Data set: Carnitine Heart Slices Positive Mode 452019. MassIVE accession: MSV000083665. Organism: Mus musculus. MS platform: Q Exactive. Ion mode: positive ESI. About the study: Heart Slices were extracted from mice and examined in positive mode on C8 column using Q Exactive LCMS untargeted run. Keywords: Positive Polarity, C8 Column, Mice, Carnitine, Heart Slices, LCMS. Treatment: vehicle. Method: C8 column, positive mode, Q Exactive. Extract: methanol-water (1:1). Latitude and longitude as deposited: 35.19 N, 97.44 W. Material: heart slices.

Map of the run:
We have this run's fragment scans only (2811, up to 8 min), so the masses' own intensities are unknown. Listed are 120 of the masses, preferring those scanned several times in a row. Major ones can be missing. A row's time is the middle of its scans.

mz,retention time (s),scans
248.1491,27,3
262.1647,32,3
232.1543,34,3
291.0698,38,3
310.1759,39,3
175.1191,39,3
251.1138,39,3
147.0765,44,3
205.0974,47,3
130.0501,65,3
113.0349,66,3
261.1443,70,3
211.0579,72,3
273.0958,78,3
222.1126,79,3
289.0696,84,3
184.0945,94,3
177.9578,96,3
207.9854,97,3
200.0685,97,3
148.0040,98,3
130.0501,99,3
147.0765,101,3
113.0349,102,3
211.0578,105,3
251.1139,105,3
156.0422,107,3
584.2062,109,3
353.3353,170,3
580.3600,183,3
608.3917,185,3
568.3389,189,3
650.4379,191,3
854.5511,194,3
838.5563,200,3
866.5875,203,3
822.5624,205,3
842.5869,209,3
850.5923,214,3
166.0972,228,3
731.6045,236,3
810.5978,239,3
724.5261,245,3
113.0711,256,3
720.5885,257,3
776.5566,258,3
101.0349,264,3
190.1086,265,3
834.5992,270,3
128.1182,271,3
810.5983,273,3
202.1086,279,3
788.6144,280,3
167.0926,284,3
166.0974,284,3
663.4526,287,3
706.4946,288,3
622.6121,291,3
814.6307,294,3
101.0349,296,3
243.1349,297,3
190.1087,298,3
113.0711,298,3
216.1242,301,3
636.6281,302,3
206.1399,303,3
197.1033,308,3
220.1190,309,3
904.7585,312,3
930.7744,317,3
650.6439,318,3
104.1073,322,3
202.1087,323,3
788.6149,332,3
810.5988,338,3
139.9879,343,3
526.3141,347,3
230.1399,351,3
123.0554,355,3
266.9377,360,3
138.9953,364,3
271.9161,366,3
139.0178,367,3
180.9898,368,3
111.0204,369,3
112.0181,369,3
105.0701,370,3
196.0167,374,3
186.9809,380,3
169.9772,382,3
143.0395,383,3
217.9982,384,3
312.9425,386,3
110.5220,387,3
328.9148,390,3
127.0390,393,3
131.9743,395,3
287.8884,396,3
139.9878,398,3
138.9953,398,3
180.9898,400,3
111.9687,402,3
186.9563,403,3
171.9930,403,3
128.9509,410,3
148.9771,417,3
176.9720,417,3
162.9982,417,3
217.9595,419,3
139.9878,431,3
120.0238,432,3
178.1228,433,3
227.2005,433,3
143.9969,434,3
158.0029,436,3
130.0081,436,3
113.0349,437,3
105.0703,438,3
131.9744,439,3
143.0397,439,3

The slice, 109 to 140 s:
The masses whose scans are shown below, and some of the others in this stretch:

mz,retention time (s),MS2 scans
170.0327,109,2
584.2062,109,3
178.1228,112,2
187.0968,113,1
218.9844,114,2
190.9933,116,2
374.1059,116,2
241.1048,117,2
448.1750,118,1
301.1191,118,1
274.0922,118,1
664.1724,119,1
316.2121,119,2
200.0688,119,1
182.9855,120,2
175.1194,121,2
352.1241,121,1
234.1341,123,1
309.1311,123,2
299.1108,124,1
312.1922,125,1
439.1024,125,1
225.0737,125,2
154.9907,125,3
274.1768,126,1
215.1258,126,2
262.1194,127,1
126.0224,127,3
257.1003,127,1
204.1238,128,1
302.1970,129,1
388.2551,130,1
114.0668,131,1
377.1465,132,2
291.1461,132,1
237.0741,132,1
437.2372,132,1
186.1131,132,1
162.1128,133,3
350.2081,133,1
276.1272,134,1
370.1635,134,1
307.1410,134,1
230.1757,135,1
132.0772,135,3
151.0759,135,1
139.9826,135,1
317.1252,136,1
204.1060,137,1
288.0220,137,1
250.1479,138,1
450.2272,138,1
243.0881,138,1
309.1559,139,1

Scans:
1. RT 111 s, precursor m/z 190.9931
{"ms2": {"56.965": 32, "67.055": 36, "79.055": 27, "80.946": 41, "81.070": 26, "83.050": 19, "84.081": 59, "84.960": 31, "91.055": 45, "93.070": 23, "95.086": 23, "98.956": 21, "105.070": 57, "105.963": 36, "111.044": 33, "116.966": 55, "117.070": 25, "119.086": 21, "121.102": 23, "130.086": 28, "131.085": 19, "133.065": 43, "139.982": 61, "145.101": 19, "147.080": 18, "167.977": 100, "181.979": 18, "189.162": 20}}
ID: Reads as inorganic or metal-containing ion. This scan alone may not settle the call. Estimated probability 0.78.

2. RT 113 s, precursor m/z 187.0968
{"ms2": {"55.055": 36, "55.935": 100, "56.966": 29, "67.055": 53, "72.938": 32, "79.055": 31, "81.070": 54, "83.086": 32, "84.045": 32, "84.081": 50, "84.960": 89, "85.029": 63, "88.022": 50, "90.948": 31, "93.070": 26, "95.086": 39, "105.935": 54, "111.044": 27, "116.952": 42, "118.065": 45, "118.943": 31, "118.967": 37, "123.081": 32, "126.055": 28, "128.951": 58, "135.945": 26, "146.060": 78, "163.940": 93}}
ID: Precursor loses CH2O2 + H2O to 123.081, C5H8O4 to 55.055. Small ions: 123.081 C8H11O+, 118.065 C8H8N+, 111.044 C6H7O2+, 95.086 C7H11+, 93.070 C7H9+, 85.029 C4H5O2+, 84.081 C5H10N+, 83.086 C6H11+, 81.070 C6H9+, 79.055 C6H7+, 67.055 C5H7+, 55.055 C4H7+. Commonly read as 84.081 (lysine or pipecolate immonium), though other structures fit. No formula scored well. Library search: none.

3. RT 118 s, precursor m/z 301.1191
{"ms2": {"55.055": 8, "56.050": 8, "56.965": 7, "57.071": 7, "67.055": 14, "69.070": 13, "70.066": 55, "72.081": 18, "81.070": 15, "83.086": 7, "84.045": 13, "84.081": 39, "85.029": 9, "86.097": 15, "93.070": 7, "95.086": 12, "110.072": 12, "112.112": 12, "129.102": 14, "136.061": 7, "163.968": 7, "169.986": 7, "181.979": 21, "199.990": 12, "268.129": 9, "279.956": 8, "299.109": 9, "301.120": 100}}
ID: Small ions: 110.072 C5H8N3+, 95.086 C7H11+, 93.070 C7H9+, 86.097 C5H12N+, 85.029 C4H5O2+, 84.081 C5H10N+, 84.045 C4H6NO+, 83.086 C6H11+, 81.070 C6H9+, 72.081 C4H10N+, 70.066 C4H8N+, 69.070 C5H9+, 67.055 C5H7+, 57.071 C4H9+, 56.050 C3H6N+, 55.055 C4H7+. Commonly read as 110.072 (histidine immonium), 86.097 (leucine or isoleucine immonium), 84.081 (lysine or pipecolate immonium), though other structures fit. No formula scored well. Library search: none.

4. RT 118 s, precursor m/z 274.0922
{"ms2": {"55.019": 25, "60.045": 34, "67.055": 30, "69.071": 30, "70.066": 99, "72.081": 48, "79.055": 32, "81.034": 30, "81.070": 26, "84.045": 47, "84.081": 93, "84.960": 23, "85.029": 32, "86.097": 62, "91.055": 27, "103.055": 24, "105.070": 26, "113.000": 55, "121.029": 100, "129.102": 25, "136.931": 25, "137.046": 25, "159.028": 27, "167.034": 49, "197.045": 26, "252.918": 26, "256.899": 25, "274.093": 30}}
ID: [M+H-H2O]+ of C11H17NO8; best candidate, uncertain: 5-N-Acetyl-2-deoxy-2,3-didehydro-neuraminic acid, CC(=O)NC1C(O)C=C(C(=O)O)OC1C(O)C(O)CO. Estimated probability 0.52.
Candidates, with the chance of each:
- 5-N-Acetyl-2-deoxy-2,3-didehydro-neuraminic acid, CC(=O)NC1C(O)C=C(C(=O)O)OC1C(O)C(O)CO as [M+H-H2O]+ (52%)
- CC1=NC2C(C=C(C(=O)O)OC2C(O)C(O)CO)O1 as [M+H]+ (4%)
- none of these (44%)
Assigned peaks:
- 55.019: C3H3O+
- 60.045: C2H6NO+
- 67.055: C5H7+
- 69.071: C5H9+
- 70.066: C4H8N+
- 72.081: C4H10N+
- 79.055: C6H7+
- 81.034: C5H5O+
- 81.070: C6H9+
- 84.045: C4H6NO+
- 84.081: C5H10N+
- 85.029: C4H5O2+
- 86.097: C5H12N+
- 91.055: C7H7+
- 103.055: C8H7+
- 105.070: C8H9+
- 121.029: C7H5O2+
- 137.046: C4H9O5+
- 167.034: C8H7O4+
- 197.045: C9H9O5+ loss of C2H7NO2

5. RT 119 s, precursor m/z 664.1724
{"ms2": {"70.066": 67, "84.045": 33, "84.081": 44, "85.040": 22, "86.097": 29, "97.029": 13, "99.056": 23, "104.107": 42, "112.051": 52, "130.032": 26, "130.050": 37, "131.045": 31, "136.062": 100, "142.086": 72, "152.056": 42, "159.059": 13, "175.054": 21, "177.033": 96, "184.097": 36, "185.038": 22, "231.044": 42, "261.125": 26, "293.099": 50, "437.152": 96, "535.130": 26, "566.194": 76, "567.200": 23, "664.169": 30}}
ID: Small ions: 130.050 C5H8NO3+, 112.051 C4H6N3O+, 104.107 C5H14NO+, 99.056 C4H7N2O+, 97.029 C5H5O2+, 86.097 C5H12N+, 85.040 C3H5N2O+, 84.081 C5H10N+, 84.045 C4H6NO+, 70.066 C4H8N+. Commonly read as 104.107 (choline), 84.081 (lysine or pipecolate immonium), 84.045 (glutamate or glutamine fragment), though other structures fit. No formula scored well. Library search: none.

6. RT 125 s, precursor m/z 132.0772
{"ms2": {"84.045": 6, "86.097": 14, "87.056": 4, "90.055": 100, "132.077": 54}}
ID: Likely Creatine, CN(CC(=O)O)C(=N)N (C4H9N3O2, [M+H]+). Estimated probability 0.88. Likely class: Carboxylic acids and derivatives.
Candidates for C4H9N3O2 [M+H]+, with the chance of each:
- Creatine, CN(CC(=O)O)C(=N)N (88%)
- none of these (12%)
Assigned peaks:
- 87.056: C3H7N2O+ loss of CH3NO
- 90.055: C3H8NO2+ loss of CH2N2
- 132.077: C4H10N3O2+ precursor

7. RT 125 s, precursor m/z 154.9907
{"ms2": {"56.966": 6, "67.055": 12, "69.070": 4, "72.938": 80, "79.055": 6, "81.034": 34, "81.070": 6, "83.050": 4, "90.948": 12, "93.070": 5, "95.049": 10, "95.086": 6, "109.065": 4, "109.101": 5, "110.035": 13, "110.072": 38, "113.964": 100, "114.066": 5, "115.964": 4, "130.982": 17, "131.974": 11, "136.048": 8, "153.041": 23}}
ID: Probably not a sample metabolite as such: iron adduct ion, FeC4H7N2O+. Estimated probability 0.94.

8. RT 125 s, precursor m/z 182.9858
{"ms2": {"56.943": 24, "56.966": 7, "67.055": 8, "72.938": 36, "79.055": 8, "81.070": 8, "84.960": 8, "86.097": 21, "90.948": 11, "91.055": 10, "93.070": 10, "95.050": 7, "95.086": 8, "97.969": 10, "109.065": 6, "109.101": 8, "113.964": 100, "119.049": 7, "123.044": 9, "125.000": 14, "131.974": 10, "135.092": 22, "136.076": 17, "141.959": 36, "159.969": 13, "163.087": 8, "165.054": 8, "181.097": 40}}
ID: Reads as inorganic or metal-containing ion. Estimated probability 0.80.

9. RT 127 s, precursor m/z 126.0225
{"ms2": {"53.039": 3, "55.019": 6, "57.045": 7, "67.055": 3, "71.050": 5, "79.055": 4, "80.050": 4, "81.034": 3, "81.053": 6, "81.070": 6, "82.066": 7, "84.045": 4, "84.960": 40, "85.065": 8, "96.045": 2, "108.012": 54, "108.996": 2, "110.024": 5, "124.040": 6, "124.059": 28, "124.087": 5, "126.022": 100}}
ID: [M+H]+ of C2H7NO3S: Taurine, NCCS(=O)(=O)O.

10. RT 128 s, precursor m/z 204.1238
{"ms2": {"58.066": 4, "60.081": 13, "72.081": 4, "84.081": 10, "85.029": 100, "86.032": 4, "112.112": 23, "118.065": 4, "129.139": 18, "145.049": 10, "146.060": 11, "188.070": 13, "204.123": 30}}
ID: Best ion formula, uncertain: C9H18NO4+. Estimated probability 0.87.
Assigned peaks:
- 58.066: C3H8N+
- 60.081: C3H10N+
- 72.081: C4H10N+
- 84.081: C5H10N+
- 85.029: C4H5O2+
- 112.112: C7H14N+ loss of C2H4O4
- 118.065: C8H8N+
- 145.049: C6H9O4+ loss of C3H9N
- 204.123: C9H18NO4+ precursor

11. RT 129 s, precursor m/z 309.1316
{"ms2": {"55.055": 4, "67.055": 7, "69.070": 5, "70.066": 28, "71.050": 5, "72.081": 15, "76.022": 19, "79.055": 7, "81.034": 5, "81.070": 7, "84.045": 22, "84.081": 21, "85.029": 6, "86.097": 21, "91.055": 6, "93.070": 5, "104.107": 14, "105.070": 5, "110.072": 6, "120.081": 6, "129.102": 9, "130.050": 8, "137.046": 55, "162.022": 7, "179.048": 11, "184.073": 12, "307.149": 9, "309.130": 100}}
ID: Small ions: 130.050 C5H8NO3+, 120.081 C8H10N+, 110.072 C5H8N3+, 105.070 C8H9+, 104.107 C5H14NO+, 93.070 C7H9+, 91.055 C7H7+, 86.097 C5H12N+, 85.029 C4H5O2+, 84.081 C5H10N+, 84.045 C4H6NO+, 81.070 C6H9+, 81.034 C5H5O+, 79.055 C6H7+, 72.081 C4H10N+, 71.050 C4H7O+, 70.066 C4H8N+, 69.070 C5H9+, 67.055 C5H7+, 55.055 C4H7+. Commonly read as 104.107 (choline), 84.081 (lysine or pipecolate immonium), 84.045 (glutamate or glutamine fragment), though other structures fit. No formula scored well. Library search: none.

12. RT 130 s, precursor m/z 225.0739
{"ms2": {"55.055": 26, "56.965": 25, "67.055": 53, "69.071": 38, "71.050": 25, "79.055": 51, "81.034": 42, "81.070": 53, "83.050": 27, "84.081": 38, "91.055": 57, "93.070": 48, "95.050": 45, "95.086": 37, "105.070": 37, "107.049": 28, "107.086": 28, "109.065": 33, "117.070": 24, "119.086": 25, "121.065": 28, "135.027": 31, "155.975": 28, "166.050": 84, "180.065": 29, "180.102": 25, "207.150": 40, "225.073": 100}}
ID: Small ions: 119.086 C9H11+, 117.070 C9H9+, 109.065 C7H9O+, 95.086 C7H11+, 95.050 C6H7O+, 93.070 C7H9+, 83.050 C5H7O+, 81.070 C6H9+, 81.034 C5H5O+, 79.055 C6H7+, 71.050 C4H7O+, 69.071 C5H9+, 67.055 C5H7+, 55.055 C4H7+. No formula scored well. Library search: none.

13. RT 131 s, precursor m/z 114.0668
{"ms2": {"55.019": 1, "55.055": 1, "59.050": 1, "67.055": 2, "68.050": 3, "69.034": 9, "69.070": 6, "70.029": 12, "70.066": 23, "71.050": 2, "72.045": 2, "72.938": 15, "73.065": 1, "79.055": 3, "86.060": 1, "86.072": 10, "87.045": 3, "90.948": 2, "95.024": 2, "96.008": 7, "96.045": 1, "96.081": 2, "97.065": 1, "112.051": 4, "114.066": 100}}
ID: Best ion formula, uncertain: C4H8N3O+.

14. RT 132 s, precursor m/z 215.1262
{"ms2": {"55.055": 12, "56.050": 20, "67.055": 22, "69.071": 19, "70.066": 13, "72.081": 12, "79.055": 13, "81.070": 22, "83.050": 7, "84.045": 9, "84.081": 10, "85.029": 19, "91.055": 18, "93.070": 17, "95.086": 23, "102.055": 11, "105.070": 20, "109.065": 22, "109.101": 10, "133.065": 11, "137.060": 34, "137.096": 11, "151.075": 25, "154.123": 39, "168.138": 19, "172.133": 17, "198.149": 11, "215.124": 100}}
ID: Small ions: 109.101 C8H13+, 109.065 C7H9O+, 84.081 C5H10N+, 72.081 C4H10N+, 70.066 C4H8N+, 56.050 C3H6N+. Commonly read as 84.081 (lysine or pipecolate immonium), 70.066 (proline immonium), though other structures fit. No formula scored well. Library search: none.

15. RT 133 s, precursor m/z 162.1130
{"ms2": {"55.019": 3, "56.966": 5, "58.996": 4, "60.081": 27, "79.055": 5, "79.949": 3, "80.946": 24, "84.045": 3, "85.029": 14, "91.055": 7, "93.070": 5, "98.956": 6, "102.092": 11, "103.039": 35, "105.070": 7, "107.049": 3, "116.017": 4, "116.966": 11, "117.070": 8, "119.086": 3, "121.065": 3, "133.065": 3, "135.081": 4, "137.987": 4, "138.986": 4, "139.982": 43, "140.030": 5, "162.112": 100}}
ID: Ion formula C7H16NO3+; adduct and structure open.

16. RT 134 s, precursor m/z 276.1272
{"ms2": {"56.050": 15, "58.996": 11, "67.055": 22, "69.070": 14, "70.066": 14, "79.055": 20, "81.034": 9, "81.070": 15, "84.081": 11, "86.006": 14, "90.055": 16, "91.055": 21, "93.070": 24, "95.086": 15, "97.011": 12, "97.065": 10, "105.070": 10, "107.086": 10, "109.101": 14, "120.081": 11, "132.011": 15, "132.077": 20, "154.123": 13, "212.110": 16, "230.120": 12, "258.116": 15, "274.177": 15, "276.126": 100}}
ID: Best ion formula, uncertain: C12H22NO4S+. This scan alone may not settle the call. Estimated probability 0.81.
Assigned peaks:
- 56.050: C3H6N+
- 58.996: C2H3S+
- 67.055: C5H7+
- 69.070: C5H9+
- 70.066: C4H8N+
- 79.055: C6H7+
- 81.034: C5H5O+
- 81.070: C6H9+
- 84.081: C5H10N+
- 86.006: C3H4NS+
- 90.055: C3H8NO2+
- 91.055: C7H7+
- 93.070: C7H9+
- 95.086: C7H11+
- 97.011: C5H5S+
- 97.065: C6H9O+
- 105.070: C8H9+
- 107.086: C8H11+
- 109.101: C8H13+
- 120.081: C8H10N+
- 132.011: C4H6NO2S+
- 154.123: C9H16NO+
- 212.110: C11H18NOS+ loss of CH2O2 + H2O
- 258.116: C12H20NO3S+ loss of H2O
- 276.126: C12H22NO4S+ precursor

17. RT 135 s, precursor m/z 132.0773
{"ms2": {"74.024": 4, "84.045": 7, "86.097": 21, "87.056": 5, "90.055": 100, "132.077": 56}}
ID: Likely Creatine, CN(CC(=O)O)C(=N)N (C4H9N3O2, [M+H]+). Estimated probability 0.88. Likely class: Carboxylic acids and derivatives.
Candidates for C4H9N3O2 [M+H]+, with the chance of each:
- Creatine, CN(CC(=O)O)C(=N)N (88%)
- none of these (12%)
Assigned peaks:
- 74.024: C2H4NO2+ loss of C2H6N2
- 87.056: C3H7N2O+ loss of CH3NO
- 90.055: C3H8NO2+ loss of CH2N2
- 132.077: C4H10N3O2+ precursor

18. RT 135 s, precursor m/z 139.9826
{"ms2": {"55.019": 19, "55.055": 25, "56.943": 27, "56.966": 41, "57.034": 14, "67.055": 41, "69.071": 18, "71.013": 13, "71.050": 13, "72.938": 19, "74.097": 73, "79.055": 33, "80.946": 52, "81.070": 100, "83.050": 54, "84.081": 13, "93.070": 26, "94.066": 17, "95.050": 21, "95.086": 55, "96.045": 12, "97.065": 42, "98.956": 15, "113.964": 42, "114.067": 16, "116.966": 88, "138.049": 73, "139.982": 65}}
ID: Reads as inorganic or metal-containing ion. This scan alone may not settle the call. Estimated probability 0.78.

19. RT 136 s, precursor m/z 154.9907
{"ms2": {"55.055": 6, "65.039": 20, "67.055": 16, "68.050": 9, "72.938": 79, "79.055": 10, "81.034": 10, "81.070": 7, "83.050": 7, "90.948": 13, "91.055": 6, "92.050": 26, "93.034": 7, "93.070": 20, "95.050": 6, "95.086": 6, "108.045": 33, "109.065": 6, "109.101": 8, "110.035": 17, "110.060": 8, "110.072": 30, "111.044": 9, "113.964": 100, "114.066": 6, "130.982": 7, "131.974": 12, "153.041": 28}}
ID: Probably not a sample metabolite as such: iron adduct ion, FeC4H7N2O+. Estimated probability 0.94.

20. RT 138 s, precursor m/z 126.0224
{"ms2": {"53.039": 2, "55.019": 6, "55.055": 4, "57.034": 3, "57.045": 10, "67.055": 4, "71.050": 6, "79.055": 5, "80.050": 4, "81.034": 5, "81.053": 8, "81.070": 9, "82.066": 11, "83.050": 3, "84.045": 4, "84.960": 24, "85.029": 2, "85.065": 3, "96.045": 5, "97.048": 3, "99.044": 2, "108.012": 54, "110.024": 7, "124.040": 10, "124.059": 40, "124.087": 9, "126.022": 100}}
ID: [M+H]+ of C2H7NO3S: Taurine, NCCS(=O)(=O)O.

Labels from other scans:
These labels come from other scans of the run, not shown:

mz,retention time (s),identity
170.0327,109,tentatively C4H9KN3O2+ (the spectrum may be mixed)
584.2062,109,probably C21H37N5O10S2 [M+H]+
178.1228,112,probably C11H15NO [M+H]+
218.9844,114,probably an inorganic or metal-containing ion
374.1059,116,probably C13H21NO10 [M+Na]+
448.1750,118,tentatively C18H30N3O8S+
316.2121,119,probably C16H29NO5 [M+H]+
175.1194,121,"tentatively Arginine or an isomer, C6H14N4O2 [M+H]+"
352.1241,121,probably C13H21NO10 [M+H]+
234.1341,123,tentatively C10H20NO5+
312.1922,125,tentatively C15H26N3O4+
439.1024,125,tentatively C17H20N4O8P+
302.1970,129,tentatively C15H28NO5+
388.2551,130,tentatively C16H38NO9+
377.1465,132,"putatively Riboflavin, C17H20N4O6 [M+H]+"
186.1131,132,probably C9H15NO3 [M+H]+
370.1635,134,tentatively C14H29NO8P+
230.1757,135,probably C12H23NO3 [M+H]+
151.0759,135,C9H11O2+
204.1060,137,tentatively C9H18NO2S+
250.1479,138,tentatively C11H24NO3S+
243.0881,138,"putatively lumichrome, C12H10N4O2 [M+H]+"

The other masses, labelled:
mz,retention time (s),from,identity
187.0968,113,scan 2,unknown
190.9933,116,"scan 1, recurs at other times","probably an inorganic or metal-containing ion (perhaps background, or a peak's tail)"
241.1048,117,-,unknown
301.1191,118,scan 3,unknown
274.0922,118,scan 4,"tentatively 5-N-Acetyl-2-deoxy-2,3-didehydro-neuraminic acid, C11H17NO8 [M+H-H2O]+"
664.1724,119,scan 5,unknown
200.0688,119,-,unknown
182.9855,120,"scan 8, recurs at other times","probably an inorganic or metal-containing ion (perhaps background, or a peak's tail)"
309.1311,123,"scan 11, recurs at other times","unknown (perhaps background, or a peak's tail)"
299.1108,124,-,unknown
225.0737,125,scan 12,unknown
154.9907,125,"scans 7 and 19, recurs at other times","probably an iron adduct ion (perhaps background, or a peak's tail)"
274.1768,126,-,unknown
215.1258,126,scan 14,unknown
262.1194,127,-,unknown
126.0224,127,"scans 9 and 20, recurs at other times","likely Taurine, C2H7NO3S [M+H]+ (perhaps background, or a peak's tail)"
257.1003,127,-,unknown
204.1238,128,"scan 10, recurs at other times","tentatively C9H18NO4+ (perhaps background, or a peak's tail)"
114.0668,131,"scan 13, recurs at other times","tentatively C4H8N3O+ (perhaps background, or a peak's tail)"
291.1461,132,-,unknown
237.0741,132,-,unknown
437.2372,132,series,"likely a PEG-type polymer or detergent, one of a series with steps of C2H4O"
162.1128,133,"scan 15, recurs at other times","probably C7H16NO3+ (perhaps background, or a peak's tail)"
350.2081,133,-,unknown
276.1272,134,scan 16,tentatively C12H22NO4S+
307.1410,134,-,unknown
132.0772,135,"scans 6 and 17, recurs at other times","likely Creatine, C4H9N3O2 [M+H]+ (perhaps background, or a peak's tail)"
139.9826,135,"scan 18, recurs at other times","probably an inorganic or metal-containing ion (perhaps background, or a peak's tail)"
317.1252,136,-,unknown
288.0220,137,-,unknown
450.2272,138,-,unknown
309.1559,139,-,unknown